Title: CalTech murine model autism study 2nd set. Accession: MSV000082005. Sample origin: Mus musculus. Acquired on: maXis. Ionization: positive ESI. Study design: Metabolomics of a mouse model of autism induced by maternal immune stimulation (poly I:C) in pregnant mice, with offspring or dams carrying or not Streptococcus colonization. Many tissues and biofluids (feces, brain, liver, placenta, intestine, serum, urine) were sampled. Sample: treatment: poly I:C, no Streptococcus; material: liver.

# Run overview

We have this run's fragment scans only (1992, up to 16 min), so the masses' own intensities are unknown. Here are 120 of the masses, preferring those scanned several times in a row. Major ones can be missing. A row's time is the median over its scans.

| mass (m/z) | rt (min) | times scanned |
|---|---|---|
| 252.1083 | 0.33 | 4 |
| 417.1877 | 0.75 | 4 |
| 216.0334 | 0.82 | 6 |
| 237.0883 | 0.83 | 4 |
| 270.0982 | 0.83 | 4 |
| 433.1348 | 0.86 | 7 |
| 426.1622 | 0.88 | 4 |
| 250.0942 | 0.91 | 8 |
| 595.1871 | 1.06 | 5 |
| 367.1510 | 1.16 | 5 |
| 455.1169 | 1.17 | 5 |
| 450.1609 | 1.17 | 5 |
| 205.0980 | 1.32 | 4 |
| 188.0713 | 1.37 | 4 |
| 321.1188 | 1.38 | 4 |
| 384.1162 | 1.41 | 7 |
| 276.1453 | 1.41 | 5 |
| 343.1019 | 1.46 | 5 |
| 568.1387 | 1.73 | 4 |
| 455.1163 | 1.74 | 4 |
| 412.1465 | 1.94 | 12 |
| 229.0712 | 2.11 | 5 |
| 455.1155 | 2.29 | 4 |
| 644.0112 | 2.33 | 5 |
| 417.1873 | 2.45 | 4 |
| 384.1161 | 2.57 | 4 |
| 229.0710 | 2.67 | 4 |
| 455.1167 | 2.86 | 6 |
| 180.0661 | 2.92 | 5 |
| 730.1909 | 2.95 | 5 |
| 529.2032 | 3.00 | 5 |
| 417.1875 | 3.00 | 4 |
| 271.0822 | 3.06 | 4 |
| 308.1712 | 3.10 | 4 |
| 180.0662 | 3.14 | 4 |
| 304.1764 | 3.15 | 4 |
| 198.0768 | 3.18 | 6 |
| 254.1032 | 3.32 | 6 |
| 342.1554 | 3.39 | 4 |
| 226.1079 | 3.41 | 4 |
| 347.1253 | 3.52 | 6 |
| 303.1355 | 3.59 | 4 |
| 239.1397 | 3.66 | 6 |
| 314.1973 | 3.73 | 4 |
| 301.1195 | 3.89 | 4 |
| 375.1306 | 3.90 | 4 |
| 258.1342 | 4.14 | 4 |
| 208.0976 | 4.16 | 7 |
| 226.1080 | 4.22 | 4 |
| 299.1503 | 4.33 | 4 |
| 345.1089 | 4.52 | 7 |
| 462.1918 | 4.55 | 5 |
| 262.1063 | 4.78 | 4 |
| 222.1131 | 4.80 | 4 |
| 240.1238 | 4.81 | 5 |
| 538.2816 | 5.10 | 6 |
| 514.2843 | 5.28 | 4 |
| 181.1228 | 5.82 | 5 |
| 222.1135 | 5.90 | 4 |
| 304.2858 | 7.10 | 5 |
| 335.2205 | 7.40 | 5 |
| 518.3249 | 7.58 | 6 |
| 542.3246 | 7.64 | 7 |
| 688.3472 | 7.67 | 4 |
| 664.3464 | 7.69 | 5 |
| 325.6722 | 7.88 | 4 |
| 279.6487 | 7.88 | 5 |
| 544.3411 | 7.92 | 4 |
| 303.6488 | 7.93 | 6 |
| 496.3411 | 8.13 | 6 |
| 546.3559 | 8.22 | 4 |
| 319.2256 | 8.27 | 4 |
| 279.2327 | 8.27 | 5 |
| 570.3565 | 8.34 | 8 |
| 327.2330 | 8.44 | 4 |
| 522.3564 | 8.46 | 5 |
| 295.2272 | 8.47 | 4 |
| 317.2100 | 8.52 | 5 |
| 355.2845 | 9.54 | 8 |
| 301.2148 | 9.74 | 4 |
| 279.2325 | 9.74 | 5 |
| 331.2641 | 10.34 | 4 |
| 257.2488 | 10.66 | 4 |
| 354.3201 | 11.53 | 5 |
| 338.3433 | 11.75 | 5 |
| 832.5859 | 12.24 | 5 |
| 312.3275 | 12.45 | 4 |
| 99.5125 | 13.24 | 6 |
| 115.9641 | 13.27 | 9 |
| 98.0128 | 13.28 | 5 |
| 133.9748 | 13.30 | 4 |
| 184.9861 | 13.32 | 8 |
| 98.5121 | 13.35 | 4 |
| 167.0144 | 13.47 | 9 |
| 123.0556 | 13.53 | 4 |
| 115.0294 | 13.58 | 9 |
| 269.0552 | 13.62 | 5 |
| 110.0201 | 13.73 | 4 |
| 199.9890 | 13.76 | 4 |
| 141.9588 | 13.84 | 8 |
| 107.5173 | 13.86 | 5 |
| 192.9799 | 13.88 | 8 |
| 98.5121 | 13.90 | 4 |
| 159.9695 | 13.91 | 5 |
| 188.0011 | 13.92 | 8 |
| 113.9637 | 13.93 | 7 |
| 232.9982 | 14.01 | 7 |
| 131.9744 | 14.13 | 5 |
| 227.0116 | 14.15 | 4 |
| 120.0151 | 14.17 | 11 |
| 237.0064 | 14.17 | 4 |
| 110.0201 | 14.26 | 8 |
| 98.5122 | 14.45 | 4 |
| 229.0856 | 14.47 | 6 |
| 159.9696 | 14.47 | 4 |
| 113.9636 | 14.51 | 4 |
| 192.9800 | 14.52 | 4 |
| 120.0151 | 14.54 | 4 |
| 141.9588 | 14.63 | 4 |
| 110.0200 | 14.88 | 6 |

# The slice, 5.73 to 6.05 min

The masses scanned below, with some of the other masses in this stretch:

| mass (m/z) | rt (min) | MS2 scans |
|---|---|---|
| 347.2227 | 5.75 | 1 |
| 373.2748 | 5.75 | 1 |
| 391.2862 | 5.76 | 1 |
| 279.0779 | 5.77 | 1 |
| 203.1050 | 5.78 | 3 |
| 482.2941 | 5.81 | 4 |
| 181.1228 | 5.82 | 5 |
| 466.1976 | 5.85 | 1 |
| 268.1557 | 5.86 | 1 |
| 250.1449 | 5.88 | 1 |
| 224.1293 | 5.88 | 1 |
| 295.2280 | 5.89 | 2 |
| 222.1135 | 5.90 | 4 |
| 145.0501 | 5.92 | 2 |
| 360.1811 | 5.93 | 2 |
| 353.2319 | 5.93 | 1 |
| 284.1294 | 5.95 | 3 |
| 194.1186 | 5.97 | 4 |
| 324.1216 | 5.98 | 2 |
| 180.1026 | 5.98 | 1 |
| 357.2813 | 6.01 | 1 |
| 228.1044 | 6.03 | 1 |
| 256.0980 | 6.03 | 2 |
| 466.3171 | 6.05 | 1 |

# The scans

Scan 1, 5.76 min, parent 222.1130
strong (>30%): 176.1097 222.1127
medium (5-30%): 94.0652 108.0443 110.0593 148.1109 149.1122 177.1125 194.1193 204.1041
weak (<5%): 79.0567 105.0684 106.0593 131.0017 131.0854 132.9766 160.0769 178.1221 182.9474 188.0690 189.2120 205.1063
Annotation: Composition C12H16NO3+; not identified further.

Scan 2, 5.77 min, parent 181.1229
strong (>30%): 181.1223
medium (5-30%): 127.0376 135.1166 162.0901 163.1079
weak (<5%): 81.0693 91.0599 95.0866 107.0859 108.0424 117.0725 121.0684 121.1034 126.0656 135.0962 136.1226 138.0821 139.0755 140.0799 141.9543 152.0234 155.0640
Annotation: Composition C11H17O2+; not identified further.

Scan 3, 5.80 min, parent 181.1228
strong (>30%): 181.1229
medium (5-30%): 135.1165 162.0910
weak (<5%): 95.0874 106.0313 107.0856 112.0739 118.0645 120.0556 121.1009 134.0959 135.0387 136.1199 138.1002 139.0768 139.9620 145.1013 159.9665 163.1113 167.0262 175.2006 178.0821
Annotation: Composition C11H17O2+; not identified further.

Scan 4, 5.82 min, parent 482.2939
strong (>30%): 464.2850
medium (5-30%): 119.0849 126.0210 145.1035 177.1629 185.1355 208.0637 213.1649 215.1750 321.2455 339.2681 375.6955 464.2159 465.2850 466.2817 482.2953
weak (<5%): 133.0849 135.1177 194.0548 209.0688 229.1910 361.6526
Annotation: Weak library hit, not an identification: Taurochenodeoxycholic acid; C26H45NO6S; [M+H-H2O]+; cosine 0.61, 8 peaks. No formula scored well. Neutral losses: H2O to 464.2850.

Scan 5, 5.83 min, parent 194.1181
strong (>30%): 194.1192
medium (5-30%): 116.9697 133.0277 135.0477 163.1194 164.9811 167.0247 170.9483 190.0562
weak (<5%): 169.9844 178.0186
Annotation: Ion formula probably C11H16NO2+.

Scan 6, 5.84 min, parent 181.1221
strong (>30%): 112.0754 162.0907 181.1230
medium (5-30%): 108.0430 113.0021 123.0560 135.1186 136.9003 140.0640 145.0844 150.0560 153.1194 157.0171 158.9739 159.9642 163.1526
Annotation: Composition C11H17O2+; not identified further. This scan alone may not settle the call.

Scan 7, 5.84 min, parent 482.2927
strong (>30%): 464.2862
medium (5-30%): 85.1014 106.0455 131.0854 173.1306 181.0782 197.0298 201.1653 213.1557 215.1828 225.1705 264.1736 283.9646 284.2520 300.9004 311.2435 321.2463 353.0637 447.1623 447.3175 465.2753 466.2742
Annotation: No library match. Candidate ion formulas, none certain: C26H44NO5S+, score 0.20. By mass alone: 131.0854 C10H11+, 85.1014 C6H13+.

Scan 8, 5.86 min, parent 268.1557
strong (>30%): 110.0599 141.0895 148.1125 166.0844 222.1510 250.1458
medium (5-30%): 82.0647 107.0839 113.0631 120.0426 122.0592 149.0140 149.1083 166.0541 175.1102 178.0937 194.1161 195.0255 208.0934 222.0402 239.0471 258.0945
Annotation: Ion formula probably C14H22NO4+.

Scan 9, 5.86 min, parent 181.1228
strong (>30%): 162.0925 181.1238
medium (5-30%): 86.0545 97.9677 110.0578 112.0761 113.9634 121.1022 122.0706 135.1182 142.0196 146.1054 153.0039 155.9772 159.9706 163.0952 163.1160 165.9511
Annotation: C11H17O2+; most likely C11H16O2 as [M+H]+. No structure assigned.

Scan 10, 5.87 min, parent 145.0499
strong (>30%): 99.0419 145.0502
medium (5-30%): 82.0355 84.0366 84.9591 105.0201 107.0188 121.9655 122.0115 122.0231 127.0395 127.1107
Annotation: Composition C6H9O4+; not identified further.

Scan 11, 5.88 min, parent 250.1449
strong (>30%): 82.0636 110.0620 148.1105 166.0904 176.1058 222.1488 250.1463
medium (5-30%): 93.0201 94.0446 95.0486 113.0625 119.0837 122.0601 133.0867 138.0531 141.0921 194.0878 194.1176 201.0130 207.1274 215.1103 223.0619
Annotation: Ion formula probably C14H20NO3+.

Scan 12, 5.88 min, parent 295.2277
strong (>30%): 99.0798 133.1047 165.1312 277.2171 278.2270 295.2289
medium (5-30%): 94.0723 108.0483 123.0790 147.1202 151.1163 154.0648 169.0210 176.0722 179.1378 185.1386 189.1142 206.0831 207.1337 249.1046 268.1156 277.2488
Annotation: Composition C18H31O3+; not identified further. Much of the strong signal is not assigned to this ion.

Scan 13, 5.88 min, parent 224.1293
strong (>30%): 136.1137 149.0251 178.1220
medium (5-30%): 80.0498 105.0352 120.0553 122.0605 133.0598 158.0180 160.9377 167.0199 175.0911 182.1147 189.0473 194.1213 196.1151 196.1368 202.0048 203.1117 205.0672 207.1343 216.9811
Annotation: Ion formula probably C12H18NO3+. Much of the strong signal is not assigned to this ion.

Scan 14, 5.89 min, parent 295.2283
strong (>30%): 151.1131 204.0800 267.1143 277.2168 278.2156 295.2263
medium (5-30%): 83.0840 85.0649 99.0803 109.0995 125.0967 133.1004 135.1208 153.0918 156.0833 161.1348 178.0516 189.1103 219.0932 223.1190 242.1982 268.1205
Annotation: Ion formula probably C18H31O3+. Much of the strong signal is not assigned to this ion.

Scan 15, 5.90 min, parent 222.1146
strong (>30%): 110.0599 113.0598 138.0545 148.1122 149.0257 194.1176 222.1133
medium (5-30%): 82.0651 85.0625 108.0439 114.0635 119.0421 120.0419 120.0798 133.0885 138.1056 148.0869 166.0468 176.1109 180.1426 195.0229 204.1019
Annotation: C12H16NO3+; most likely C12H15NO3 as [M+H]+. No structure assigned. Estimated probability 0.71.
Fragment ions:
- 82.0651 = C5H8N+
- 108.0439 = C6H6NO+
- 110.0599 = C6H8NO+
- 113.0598 = C6H9O2+
- 138.0545 = C7H8NO2+ loss of C5H8O
- 148.1122 = C10H14N+ loss of C2H2O3
- 194.1176 = C11H16NO2+ loss of CO
- 204.1019 = C12H14NO2+ loss of H2O
- 222.1133 = precursor
Structure candidates for C12H15NO3 [M+H]+, most likely first:
- 28% CCC(C)C1C(=O)OCc2ccc(C=O)n21
- 15% CC(C)CC1C(=O)OCc2ccc(C=O)n21
- 57% other

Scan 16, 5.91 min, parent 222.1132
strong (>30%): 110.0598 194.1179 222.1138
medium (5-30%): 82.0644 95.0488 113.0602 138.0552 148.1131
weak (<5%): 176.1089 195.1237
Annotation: C12H16NO3+; most likely C12H15NO3 as [M+H]+. No structure assigned. Estimated probability 0.77.
Fragment ions:
- 82.0644 = C5H8N+
- 95.0488 = C6H7O+
- 110.0598 = C6H8NO+
- 113.0602 = C6H9O2+
- 138.0552 = C7H8NO2+ loss of C5H8O
- 148.1131 = C10H14N+ loss of C2H2O3
- 194.1179 = C11H16NO2+ loss of CO
- 222.1138 = precursor
Structure candidates for C12H15NO3 [M+H]+, most likely first:
- 23% CCC(C)C1C(=O)OCc2ccc(C=O)n21
- 3% Cc1ccc(C=O)n1C1C(=O)OC(C)C1C (in silico)
- 74% other

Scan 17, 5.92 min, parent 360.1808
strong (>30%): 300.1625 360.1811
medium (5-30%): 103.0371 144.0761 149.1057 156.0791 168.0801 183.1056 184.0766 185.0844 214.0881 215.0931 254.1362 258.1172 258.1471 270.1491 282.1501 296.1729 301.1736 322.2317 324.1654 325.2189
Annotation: Ion formula probably C20H26NO5+. This scan alone may not settle the call.

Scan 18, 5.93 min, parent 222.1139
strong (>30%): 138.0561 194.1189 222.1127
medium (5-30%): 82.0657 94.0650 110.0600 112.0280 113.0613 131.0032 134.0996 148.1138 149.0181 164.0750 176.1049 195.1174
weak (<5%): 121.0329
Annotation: C12H16NO3+; most likely C12H15NO3 as [M+H]+. No structure assigned. This scan alone may not settle the call. Estimated probability 0.71.
Fragment ions:
- 82.0657 = C5H8N+
- 94.0650 = C6H8N+
- 110.0600 = C6H8NO+
- 138.0561 = C7H8NO2+ loss of C5H8O
- 194.1189 = C11H16NO2+ loss of CO
- 222.1127 = precursor
Structure candidates for C12H15NO3 [M+H]+, most likely first:
- 38% CCC(C)C1C(=O)OCc2ccc(C=O)n21
- 13% CC(C)CC1C(=O)OCc2ccc(C=O)n21
- 49% other

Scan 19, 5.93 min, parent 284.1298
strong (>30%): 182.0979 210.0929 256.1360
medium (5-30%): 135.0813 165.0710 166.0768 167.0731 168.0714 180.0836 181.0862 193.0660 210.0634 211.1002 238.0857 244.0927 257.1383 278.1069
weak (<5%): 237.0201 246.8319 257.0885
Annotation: C17H18NO3+; most likely C17H17NO3 as [M+H]+. No structure assigned. Estimated probability 0.92.
Fragment ions:
- 135.0813 = C9H11O+
- 165.0710 = C13H9+
- 167.0731 = C12H9N+•
- 182.0979 = C13H12N+
- 193.0660 = C14H9O+ loss of C3H9NO2
- 210.0929 = C14H12NO+ loss of C3H6O2
- 238.0857 = C15H12NO2+ loss of C2H6O

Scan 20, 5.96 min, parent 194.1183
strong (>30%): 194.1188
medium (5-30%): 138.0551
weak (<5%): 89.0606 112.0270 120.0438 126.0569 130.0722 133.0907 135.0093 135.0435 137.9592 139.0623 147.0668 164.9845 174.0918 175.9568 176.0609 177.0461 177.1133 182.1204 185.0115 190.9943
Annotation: Composition C11H16NO2+; not identified further. Possibly formed in the source. Estimated probability 0.99.
Fragment ions:
- 120.0438 = C7H6NO+ loss of C4H10O
- 135.0435 = C8H7O2+ loss of C3H9N
- 138.0551 = C7H8NO2+ loss of C4H8
- 194.1188 = precursor

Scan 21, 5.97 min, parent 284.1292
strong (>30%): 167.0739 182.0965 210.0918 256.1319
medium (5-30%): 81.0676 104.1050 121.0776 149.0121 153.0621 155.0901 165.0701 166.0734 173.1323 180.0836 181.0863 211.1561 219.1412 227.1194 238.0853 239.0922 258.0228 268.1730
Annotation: C17H18NO3+; most likely C17H17NO3 as [M+H]+. No structure assigned. Estimated probability 0.79.
Fragment ions:
- 165.0701 = C13H9+
- 167.0739 = C12H9N+•
- 181.0863 = C10H13O3+
- 182.0965 = C13H12N+
- 210.0918 = C14H12NO+ loss of C3H6O2

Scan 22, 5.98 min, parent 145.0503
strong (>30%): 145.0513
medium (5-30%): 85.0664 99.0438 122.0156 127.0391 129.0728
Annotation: Composition C6H9O4+; not identified further.

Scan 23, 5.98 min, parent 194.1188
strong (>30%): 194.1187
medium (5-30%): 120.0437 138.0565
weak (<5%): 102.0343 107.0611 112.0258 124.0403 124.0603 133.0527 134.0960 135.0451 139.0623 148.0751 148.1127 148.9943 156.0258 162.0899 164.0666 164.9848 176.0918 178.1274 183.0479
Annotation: C11H16NO2+; most likely C11H15NO2 as [M+H]+. No structure assigned.

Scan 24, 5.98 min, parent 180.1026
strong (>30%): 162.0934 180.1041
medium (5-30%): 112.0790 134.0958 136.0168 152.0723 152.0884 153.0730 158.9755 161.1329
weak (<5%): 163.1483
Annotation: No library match. No formula scored well. Neutral losses: C2H4 to 152.0723.

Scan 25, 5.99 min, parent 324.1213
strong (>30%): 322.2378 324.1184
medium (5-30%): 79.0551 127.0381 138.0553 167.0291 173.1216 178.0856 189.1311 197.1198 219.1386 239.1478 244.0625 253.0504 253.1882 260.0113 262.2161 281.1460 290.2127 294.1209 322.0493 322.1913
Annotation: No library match. No formula scored well. By mass alone: 79.0551 C6H7+.

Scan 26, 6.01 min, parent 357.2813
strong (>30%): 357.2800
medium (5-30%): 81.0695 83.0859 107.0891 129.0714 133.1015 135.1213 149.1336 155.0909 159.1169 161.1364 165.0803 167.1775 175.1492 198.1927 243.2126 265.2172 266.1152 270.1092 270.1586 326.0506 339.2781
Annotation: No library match. No formula scored well. By mass alone: 149.1336 C11H17+, 133.1015 C10H13+, 83.0859 C6H11+, 81.0695 C6H9+.

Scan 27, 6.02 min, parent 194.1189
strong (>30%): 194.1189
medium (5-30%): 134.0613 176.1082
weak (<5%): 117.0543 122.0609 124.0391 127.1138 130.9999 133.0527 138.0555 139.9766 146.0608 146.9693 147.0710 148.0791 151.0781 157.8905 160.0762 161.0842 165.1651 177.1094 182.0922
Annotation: C11H16NO2+; most likely C11H15NO2 as [M+H]+. No structure assigned. Estimated probability 0.90.
Fragment ions:
- 122.0609 = C7H8NO+ loss of C4H8O
- 124.0391 = C6H6NO2+ loss of C5H10
- 133.0527 = C8H7NO+•
- 134.0613 = C8H8NO+ loss of C3H8O
- 138.0555 = C7H8NO2+ loss of C4H8
- 146.0608 = C9H8NO+
- 160.0762 = C10H10NO+
- 161.0842 = C10H11NO+•
- 176.1082 = C11H14NO+ loss of H2O
- 194.1189 = precursor

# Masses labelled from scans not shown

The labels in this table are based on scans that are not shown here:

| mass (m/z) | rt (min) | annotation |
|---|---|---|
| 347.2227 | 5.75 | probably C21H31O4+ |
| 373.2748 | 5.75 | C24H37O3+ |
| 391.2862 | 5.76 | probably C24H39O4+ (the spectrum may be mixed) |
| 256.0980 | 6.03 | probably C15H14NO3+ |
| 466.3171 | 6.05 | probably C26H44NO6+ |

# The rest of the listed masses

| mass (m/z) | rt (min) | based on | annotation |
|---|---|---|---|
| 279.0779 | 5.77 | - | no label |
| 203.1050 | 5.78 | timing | probably [M+Na]+ of the molecule that gives 181.1228 (C11H16O2) |
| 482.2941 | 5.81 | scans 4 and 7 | no label |
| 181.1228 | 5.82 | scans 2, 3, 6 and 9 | probably C11H16O2 [M+H]+ |
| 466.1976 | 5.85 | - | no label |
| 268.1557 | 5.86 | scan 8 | tentatively C14H22NO4+ |
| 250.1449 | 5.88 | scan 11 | tentatively C14H20NO3+ |
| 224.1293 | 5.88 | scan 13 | tentatively C12H18NO3+ (the spectrum may be mixed) |
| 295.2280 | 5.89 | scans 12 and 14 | probably C18H31O3+ (the spectrum may be mixed) |
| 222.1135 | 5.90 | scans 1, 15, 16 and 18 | probably C12H15NO3 [M+H]+ |
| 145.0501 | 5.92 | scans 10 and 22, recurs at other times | probably C6H9O4+ (perhaps background, or a peak's tail) |
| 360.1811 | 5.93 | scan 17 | tentatively C20H26NO5+ |
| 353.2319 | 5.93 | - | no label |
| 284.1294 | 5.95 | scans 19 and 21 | probably C17H17NO3 [M+H]+ |
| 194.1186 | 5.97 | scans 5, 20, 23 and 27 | probably C11H15NO2 [M+H]+ |
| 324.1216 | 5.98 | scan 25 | no label |
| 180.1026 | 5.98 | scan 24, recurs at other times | no label (perhaps background, or a peak's tail) |
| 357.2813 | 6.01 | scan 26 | no label |
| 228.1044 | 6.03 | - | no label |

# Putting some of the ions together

- At 5.82 min, 2 masses probably come from one molecule, C11H16O2: 181.1228 [M+H]+ and 203.1050 [M+Na]+.